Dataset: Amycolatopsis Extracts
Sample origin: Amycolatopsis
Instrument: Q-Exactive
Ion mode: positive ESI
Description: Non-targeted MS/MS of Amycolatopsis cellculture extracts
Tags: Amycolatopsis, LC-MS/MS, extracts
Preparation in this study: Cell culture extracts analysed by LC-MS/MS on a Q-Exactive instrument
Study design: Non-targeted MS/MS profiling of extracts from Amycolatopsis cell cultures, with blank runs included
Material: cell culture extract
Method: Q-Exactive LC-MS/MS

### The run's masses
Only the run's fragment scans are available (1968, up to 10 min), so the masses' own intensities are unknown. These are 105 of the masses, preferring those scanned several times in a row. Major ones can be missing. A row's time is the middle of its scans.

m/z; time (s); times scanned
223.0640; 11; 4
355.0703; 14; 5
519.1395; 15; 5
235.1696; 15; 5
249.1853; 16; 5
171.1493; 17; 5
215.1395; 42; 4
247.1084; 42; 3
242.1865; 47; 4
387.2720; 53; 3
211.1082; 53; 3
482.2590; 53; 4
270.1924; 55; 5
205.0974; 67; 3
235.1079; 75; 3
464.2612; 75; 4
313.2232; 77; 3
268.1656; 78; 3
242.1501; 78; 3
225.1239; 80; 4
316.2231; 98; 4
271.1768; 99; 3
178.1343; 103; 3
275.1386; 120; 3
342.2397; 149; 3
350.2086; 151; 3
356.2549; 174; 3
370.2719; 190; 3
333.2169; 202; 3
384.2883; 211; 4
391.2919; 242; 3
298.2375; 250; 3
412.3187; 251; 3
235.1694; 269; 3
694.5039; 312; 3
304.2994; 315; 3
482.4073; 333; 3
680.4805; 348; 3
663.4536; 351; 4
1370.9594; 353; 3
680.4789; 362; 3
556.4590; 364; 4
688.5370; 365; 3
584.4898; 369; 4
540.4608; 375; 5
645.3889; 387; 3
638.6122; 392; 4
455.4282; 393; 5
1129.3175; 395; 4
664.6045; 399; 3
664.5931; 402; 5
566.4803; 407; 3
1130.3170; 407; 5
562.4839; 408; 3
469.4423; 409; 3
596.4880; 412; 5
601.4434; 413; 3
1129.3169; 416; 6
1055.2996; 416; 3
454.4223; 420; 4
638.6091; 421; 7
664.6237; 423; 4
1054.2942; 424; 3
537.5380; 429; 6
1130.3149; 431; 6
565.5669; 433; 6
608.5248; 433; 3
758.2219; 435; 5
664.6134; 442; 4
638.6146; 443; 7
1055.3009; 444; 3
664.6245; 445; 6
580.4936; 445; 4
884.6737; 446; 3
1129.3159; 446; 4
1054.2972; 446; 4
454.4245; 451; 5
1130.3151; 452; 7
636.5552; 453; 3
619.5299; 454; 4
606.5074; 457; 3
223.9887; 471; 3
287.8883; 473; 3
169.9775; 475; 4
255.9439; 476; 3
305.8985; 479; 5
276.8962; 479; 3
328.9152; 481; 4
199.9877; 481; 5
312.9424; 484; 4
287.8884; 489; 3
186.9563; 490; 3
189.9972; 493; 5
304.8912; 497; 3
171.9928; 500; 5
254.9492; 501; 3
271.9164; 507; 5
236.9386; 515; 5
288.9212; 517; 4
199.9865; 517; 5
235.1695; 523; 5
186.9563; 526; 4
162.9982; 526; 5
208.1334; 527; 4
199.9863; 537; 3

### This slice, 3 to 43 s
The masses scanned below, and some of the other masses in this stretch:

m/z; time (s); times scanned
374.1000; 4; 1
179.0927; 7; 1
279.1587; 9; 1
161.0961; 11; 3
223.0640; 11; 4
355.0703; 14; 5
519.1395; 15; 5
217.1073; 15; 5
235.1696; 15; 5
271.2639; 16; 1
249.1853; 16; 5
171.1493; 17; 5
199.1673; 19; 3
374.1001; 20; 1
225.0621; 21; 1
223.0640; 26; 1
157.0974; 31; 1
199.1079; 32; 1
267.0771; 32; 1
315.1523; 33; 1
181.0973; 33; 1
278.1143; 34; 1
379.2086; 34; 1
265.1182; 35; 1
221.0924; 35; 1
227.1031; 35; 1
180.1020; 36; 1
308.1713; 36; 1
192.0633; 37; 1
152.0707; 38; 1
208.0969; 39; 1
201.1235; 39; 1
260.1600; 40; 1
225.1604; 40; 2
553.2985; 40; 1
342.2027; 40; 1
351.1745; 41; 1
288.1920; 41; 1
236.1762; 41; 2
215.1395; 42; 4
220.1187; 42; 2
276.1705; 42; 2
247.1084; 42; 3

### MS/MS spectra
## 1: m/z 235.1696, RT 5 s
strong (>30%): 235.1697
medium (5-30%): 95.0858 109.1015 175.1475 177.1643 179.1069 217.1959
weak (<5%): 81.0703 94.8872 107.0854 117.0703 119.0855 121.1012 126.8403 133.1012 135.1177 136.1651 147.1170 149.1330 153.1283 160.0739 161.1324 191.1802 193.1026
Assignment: Ion C15H23O2+, likely [M+H]+ of C15H22O2; structure open. (p = 0.94).
Fragment ions: 235.1697 precursor; 191.1802 C14H23+ (loss of CO2); 179.1069 C11H15O2+ (loss of C4H8); 177.1643 C13H21+ (loss of C2H2O2); 175.1475 C13H19+ (loss of C2H4O2); 161.1324 C12H17+ (loss of C3H6O2); 153.1283 C10H17O+ (loss of C5H6O); 149.1330 C11H17+ (loss of C4H6O2); 147.1170 C11H15+ (loss of C4H8O2); 135.1177 C10H15+; 133.1012 C10H13+; 121.1012 C9H13+; 119.0855 C9H11+; 117.0703 C9H9+; 109.1015 C8H13+; 107.0854 C8H11+; 95.0858 C7H11+; 81.0703 C6H9+
Structure candidates for C15H22O2 [M+H]+, most likely first: 0.47 3,5-Ditert-butyl-4-hydroxybenzaldehyde, CC(C)(C)c1cc(C=O)cc(C(C)(C)C)c1O; 0.07 3,5-Di-tert-butylsalicylaldehyde, CC(C)(C)c1cc(C=O)c(O)c(C(C)(C)C)c1; 0.46 other

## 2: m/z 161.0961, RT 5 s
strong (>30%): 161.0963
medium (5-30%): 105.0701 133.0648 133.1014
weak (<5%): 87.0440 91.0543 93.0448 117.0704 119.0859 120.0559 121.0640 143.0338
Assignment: The ion is C11H13O+. (p = 1.00).
Fragment ions: 161.0963 precursor; 133.1014 C10H13+ (loss of CO); 133.0648 C9H9O+ (loss of C2H4); 121.0640 C8H9O+ (loss of C3H4); 119.0859 C9H11+ (loss of C2H2O); 117.0704 C9H9+ (loss of C2H4O); 105.0701 C8H9+ (loss of C3H4O); 91.0543 C7H7+ (loss of C4H6O)

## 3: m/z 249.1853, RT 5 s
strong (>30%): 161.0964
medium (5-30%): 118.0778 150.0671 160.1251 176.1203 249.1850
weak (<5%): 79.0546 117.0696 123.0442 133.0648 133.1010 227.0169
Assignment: The ion is C16H25O2+. (p = 0.96).
Fragment ions: 249.1850 precursor; 176.1203 C12H16O+•; 161.0964 C11H13O+ (loss of C5H12O); 150.0671 C9H10O2+•; 123.0442 C7H7O2+

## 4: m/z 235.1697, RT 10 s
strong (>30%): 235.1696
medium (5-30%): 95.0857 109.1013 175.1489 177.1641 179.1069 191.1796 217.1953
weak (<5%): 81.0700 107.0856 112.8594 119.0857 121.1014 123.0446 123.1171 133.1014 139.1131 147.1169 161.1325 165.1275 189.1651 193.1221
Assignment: Ion C15H23O2+, likely [M+H]+ of C15H22O2; structure open. (p = 0.94).
Fragment ions: 235.1696 precursor; 193.1221 C12H17O2+ (loss of C3H6); 191.1796 C14H23+ (loss of CO2); 179.1069 C11H15O2+ (loss of C4H8); 177.1641 C13H21+ (loss of C2H2O2); 175.1489 C13H19+ (loss of C2H4O2); 165.1275 C11H17O+ (loss of C4H6O); 161.1325 C12H17+ (loss of C3H6O2); 147.1169 C11H15+ (loss of C4H8O2); 133.1014 C10H13+; 123.1171 C9H15+; 123.0446 C7H7O2+; 121.1014 C9H13+; 119.0857 C9H11+; 109.1013 C8H13+; 107.0856 C8H11+; 95.0857 C7H11+; 81.0700 C6H9+
Structure candidates for C15H22O2 [M+H]+, most likely first: 0.47 3,5-Ditert-butyl-4-hydroxybenzaldehyde, CC(C)(C)c1cc(C=O)cc(C(C)(C)C)c1O; 0.07 3,5-Di-tert-butylsalicylaldehyde, CC(C)(C)c1cc(C=O)c(O)c(C(C)(C)C)c1; 0.46 other

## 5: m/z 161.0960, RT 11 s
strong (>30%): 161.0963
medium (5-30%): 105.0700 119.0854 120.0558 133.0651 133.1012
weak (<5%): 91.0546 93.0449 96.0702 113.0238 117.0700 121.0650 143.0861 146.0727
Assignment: The ion is C11H13O+. (p = 1.00).
Fragment ions: 161.0963 precursor; 146.0727 C10H10O+•; 143.0861 C11H11+ (loss of H2O); 133.1012 C10H13+ (loss of CO); 133.0651 C9H9O+ (loss of C2H4); 121.0650 C8H9O+ (loss of C3H4); 119.0854 C9H11+ (loss of C2H2O); 117.0700 C9H9+ (loss of C2H4O); 105.0700 C8H9+ (loss of C3H4O); 91.0546 C7H7+ (loss of C4H6O)

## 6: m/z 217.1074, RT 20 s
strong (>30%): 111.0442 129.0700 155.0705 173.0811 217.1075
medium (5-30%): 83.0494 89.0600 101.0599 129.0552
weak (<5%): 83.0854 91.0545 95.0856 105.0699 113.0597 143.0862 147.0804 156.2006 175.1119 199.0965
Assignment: Ion C10H17O5+, likely [M+H]+ of C10H16O5; structure open. (p = 0.73).
Fragment ions: 217.1075 precursor; 199.0965 C10H15O4+ (loss of H2O); 173.0811 C8H13O4+ (loss of C2H4O); 155.0705 C8H11O3+ (loss of C2H6O2); 129.0552 C6H9O3+ (loss of C4H8O2); 111.0442 C6H7O2+; 101.0599 C5H9O2+; 95.0856 C7H11+; 89.0600 C4H9O2+; 83.0494 C5H7O+

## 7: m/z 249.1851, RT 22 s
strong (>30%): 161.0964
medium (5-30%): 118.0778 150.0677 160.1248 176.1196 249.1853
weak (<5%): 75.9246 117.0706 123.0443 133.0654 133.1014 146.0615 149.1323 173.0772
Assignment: The ion is C16H25O2+. (p = 0.96).
Fragment ions: 249.1853 precursor; 176.1196 C12H16O+•; 161.0964 C11H13O+ (loss of C5H12O); 150.0677 C9H10O2+•; 118.0778 C9H10+•

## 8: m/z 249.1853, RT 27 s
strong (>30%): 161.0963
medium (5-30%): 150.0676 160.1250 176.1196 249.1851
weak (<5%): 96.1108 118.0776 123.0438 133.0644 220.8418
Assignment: The ion is C16H25O2+. (p = 0.96).
Fragment ions: 249.1851 precursor; 176.1196 C12H16O+•; 161.0963 C11H13O+ (loss of C5H12O); 150.0676 C9H10O2+•

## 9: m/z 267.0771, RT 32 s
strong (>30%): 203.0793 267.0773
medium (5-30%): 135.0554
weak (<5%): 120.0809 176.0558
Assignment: Tentative composition C10H16N2NaO3S+. This scan alone may not settle the call. (p = 0.69).
Fragment ions: 267.0773 precursor; 203.0793 C9H12N2NaO2+ (loss of CH4OS); 135.0554 C7H7N2O+; 120.0809 C8H10N+
Structure candidates for C10H16N2O3S [M+Na]+, most likely first: 0.28 Cyclo(L-Pro-OMet), C[S+]([O-])CCC1NC(=O)C2CCCN2C1=O; 0.72 other

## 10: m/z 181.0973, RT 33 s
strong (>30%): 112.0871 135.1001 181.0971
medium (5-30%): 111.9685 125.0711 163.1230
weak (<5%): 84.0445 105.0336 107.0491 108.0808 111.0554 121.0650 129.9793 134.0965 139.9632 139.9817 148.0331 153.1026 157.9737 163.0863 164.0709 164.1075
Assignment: Tentative composition C9H13N2O2+.

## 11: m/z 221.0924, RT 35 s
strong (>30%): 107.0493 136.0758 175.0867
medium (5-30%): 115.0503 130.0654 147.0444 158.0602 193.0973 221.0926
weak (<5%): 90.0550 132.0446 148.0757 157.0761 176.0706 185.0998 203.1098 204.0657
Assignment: Tentatively O=C1CNC(=O)C(Cc2ccc(O)cc2)N1 or a related isomer (C11H12N2O3, [M+H]+). (p = 0.69).
Fragment ions: 221.0926 precursor; 193.0973 C10H13N2O2+ (loss of CO); 175.0867 C10H11N2O+ (loss of CH2O2); 158.0602 C10H8NO+ (loss of CH5NO2); 148.0757 C9H10NO+ (loss of C2H3NO2); 147.0444 C9H7O2+ (loss of C2H6N2O); 136.0758 C8H10NO+ (loss of C3H3NO2); 130.0654 C9H8N+ (loss of C2H5NO3); 115.0503 C4H7N2O2+; 107.0493 C7H7O+; 90.0550 C3H8NO2+

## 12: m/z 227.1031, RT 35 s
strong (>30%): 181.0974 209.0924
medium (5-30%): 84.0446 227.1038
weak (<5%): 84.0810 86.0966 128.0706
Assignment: Tentatively PyroGlu-Pro, O=C1CCC(C(=O)N2CCCC2C(=O)O)N1 or a related isomer (C10H14N2O4, [M+H]+). (p = 0.50). Likely class: Carboxylic acids and derivatives.
Fragment ions: 227.1038 precursor; 209.0924 C10H13N2O3+ (loss of H2O); 181.0974 C9H13N2O2+ (loss of CH2O2); 84.0446 C4H6NO+

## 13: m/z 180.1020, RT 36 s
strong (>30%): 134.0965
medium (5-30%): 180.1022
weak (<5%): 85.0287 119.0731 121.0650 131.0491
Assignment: Tentatively N-Methylphenylalanine, CNC(Cc1ccccc1)C(=O)O or a related isomer (C10H13NO2, [M+H]+). (p = 0.57).
Fragment ions: 180.1022 precursor; 134.0965 C9H12N+ (loss of CH2O2); 121.0650 C8H9O+ (loss of C2H5NO)
Structure candidates for C10H13NO2 [M+H]+, most likely first: 0.31 N-Methylphenylalanine, CNC(Cc1ccccc1)C(=O)O; 0.69 other

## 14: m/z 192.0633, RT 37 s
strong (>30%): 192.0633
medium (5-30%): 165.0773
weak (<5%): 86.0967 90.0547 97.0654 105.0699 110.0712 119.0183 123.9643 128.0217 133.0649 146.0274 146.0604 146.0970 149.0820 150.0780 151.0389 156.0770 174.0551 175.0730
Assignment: The ion is C8H11NNaO3+. This ion alone may not settle the call.

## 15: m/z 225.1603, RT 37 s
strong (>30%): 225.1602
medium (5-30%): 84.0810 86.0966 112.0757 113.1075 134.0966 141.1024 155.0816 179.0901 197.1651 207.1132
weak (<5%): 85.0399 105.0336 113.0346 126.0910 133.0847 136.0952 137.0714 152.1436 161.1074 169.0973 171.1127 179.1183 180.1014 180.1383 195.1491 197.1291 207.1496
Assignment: Ion C12H21N2O2+, likely [M+H]+ of C12H20N2O2; structure open. (p = 0.78).
Fragment ions: 225.1602 precursor; 207.1496 C12H19N2O+ (loss of H2O); 197.1651 C11H21N2O+ (loss of CO); 197.1291 C10H17N2O2+ (loss of C2H4); 195.1491 C11H19N2O+ (loss of CH2O); 180.1383 C11H18NO+ (loss of CH3NO); 180.1014 C10H14NO2+ (loss of C2H7N); 179.1183 C10H15N2O+ (loss of C2H6O); 171.1127 C8H15N2O2+ (loss of C4H6); 169.0973 C8H13N2O2+ (loss of C4H8); 161.1074 C10H13N2+; 155.0816 C7H11N2O2+ (loss of C5H10); 152.1436 C10H18N+ (loss of C2H3NO2); 141.1024 C7H13N2O+ (loss of C5H8O); 137.0714 C7H9N2O+ (loss of C5H12O); 134.0966 C9H12N+ (loss of C3H9NO2); 126.0910 C7H12NO+ (loss of C5H9NO); 113.1075 C6H13N2+; 113.0346 C4H5N2O2+; 112.0757 C6H10NO+; 105.0336 C7H5O+; 86.0966 C5H12N+; 85.0399 C3H5N2O+; 84.0810 C5H10N+

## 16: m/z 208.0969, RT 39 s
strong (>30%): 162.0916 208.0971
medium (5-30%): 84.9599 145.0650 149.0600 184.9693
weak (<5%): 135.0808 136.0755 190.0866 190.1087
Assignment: Ion C11H14NO3+, likely [M+H]+ of C11H13NO3; structure open. (p = 0.95).
Fragment ions: 208.0971 precursor; 162.0916 C10H12NO+ (loss of CH2O2); 149.0600 C9H9O2+ (loss of C2H5NO); 145.0650 C10H9O+ (loss of CH5NO2)

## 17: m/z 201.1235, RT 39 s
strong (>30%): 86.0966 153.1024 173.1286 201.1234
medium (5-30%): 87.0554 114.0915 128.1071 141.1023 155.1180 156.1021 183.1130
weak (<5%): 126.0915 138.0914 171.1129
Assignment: The ion is C9H17N2O3+. (p = 1.00). Likely class: Carboxylic acids and derivatives.
Fragment ions: 201.1234 precursor; 183.1130 C9H15N2O2+ (loss of H2O); 173.1286 C8H17N2O2+ (loss of CO); 156.1021 C8H14NO2+ (loss of CH3NO); 155.1180 C8H15N2O+ (loss of CH2O2); 153.1024 C8H13N2O+ (loss of CH4O2); 141.1023 C7H13N2O+ (loss of C2H4O2); 138.0914 C8H12NO+ (loss of CH5NO2); 128.1071 C7H14NO+ (loss of C2H3NO2); 126.0915 C7H12NO+ (loss of C2H5NO2); 114.0915 C6H12NO+ (loss of C3H5NO2); 87.0554 C3H7N2O+; 86.0966 C5H12N+

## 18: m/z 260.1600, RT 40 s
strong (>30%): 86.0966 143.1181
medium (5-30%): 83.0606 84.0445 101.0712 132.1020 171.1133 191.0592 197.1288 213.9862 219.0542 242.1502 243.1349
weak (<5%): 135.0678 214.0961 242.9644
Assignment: Ion C11H22N3O4+, likely [M+H]+ of C11H21N3O4; structure open. (p = 0.94).
Fragment ions: 243.1349 C11H19N2O4+ (loss of NH3); 242.1502 C11H20N3O3+ (loss of H2O); 197.1288 C10H17N2O2+ (loss of CH5NO2); 171.1133 C8H15N2O2+ (loss of C3H7NO2); 143.1181 C7H15N2O+; 132.1020 C6H14NO2+; 101.0712 C4H9N2O+; 86.0966 C5H12N+; 84.0445 C4H6NO+; 83.0606 C4H7N2+
Structure candidates for C11H21N3O4 [M+H]+, most likely first: 0.22 Gly-Ile-Ala, CCC(C)C(NC(=O)CN)C(=O)NC(C)C(=O)O; 0.06 Gly-Leu-Ala, CC(C)CC(NC(=O)CN)C(=O)NC(C)C(=O)O; 0.05 Gly-Ala-Ile, CCC(C)C(NC(=O)C(C)NC(=O)CN)C(=O)O; 0.67 other

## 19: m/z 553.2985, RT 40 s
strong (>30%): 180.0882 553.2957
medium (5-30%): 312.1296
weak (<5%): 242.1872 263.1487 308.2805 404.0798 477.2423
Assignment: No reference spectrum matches. Formula: undetermined.

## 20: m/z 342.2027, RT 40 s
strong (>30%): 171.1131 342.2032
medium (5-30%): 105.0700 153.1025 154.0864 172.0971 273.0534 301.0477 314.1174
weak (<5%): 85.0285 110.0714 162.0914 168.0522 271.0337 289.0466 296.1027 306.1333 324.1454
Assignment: Tentative composition C16H28N3O5+. (p = 0.54).
Fragment ions: 342.2032 precursor; 172.0971 C8H14NO3+; 171.1131 C8H15N2O2+; 162.0914 C10H12NO+; 154.0864 C8H12NO2+; 153.1025 C8H13N2O+; 105.0700 C8H9+

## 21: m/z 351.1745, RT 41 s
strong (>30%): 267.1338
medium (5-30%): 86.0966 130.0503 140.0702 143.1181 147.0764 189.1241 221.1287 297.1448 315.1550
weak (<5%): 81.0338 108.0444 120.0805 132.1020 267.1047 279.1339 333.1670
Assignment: Ion C14H27N2O8+, likely [M+H]+ of C14H26N2O8; structure open. (p = 0.97). Likely class: Carboxylic acids and derivatives.
Fragment ions: 315.1550 C14H23N2O6+ (loss of 2 H2O); 297.1448 C14H21N2O5+ (loss of 3 H2O); 267.1338 C13H19N2O4+; 221.1287 C12H17N2O2+; 189.1241 C8H17N2O3+; 147.0764 C5H11N2O3+; 143.1181 C7H15N2O+; 140.0702 C7H10NO2+; 130.0503 C5H8NO3+; 86.0966 C5H12N+

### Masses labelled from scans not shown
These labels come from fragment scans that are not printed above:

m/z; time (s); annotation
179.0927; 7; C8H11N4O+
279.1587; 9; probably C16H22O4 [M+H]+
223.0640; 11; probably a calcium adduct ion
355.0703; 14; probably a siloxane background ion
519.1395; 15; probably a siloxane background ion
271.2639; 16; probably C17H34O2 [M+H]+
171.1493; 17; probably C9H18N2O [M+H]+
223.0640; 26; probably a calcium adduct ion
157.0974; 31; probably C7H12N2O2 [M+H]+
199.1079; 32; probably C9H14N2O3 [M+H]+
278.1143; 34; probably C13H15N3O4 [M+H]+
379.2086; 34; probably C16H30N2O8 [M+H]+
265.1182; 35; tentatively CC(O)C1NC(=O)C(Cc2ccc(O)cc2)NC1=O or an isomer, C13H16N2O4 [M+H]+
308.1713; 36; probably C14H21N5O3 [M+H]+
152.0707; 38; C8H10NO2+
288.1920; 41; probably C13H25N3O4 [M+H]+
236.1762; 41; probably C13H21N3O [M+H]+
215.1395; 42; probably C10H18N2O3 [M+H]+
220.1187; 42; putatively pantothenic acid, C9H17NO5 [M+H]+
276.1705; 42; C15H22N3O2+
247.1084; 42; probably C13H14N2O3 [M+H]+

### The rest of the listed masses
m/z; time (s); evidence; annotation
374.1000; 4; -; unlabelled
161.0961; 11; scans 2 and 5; C11H13O+
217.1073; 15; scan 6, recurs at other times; probably C10H16O5 [M+H]+ (perhaps background, or a peak's tail)
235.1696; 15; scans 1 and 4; probably C15H22O2 [M+H]+
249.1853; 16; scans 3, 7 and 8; C16H25O2+
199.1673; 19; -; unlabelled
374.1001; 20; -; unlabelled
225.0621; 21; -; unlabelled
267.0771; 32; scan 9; tentatively C10H16N2NaO3S+
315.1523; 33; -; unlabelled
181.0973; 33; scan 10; tentatively C9H13N2O2+
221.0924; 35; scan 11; tentatively O=C1CNC(=O)C(Cc2ccc(O)cc2)N1 or an isomer, C11H12N2O3 [M+H]+
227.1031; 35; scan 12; tentatively PyroGlu-Pro or an isomer, C10H14N2O4 [M+H]+
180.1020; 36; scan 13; tentatively N-Methylphenylalanine or an isomer, C10H13NO2 [M+H]+
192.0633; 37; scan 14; probably C8H11NNaO3+
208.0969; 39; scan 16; probably C11H13NO3 [M+H]+
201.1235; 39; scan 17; C9H17N2O3+
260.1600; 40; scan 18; probably C11H21N3O4 [M+H]+
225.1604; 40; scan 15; probably C12H20N2O2 [M+H]+
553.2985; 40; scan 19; unlabelled
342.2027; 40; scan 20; tentatively C16H28N3O5+
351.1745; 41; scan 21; probably C14H26N2O8 [M+H]+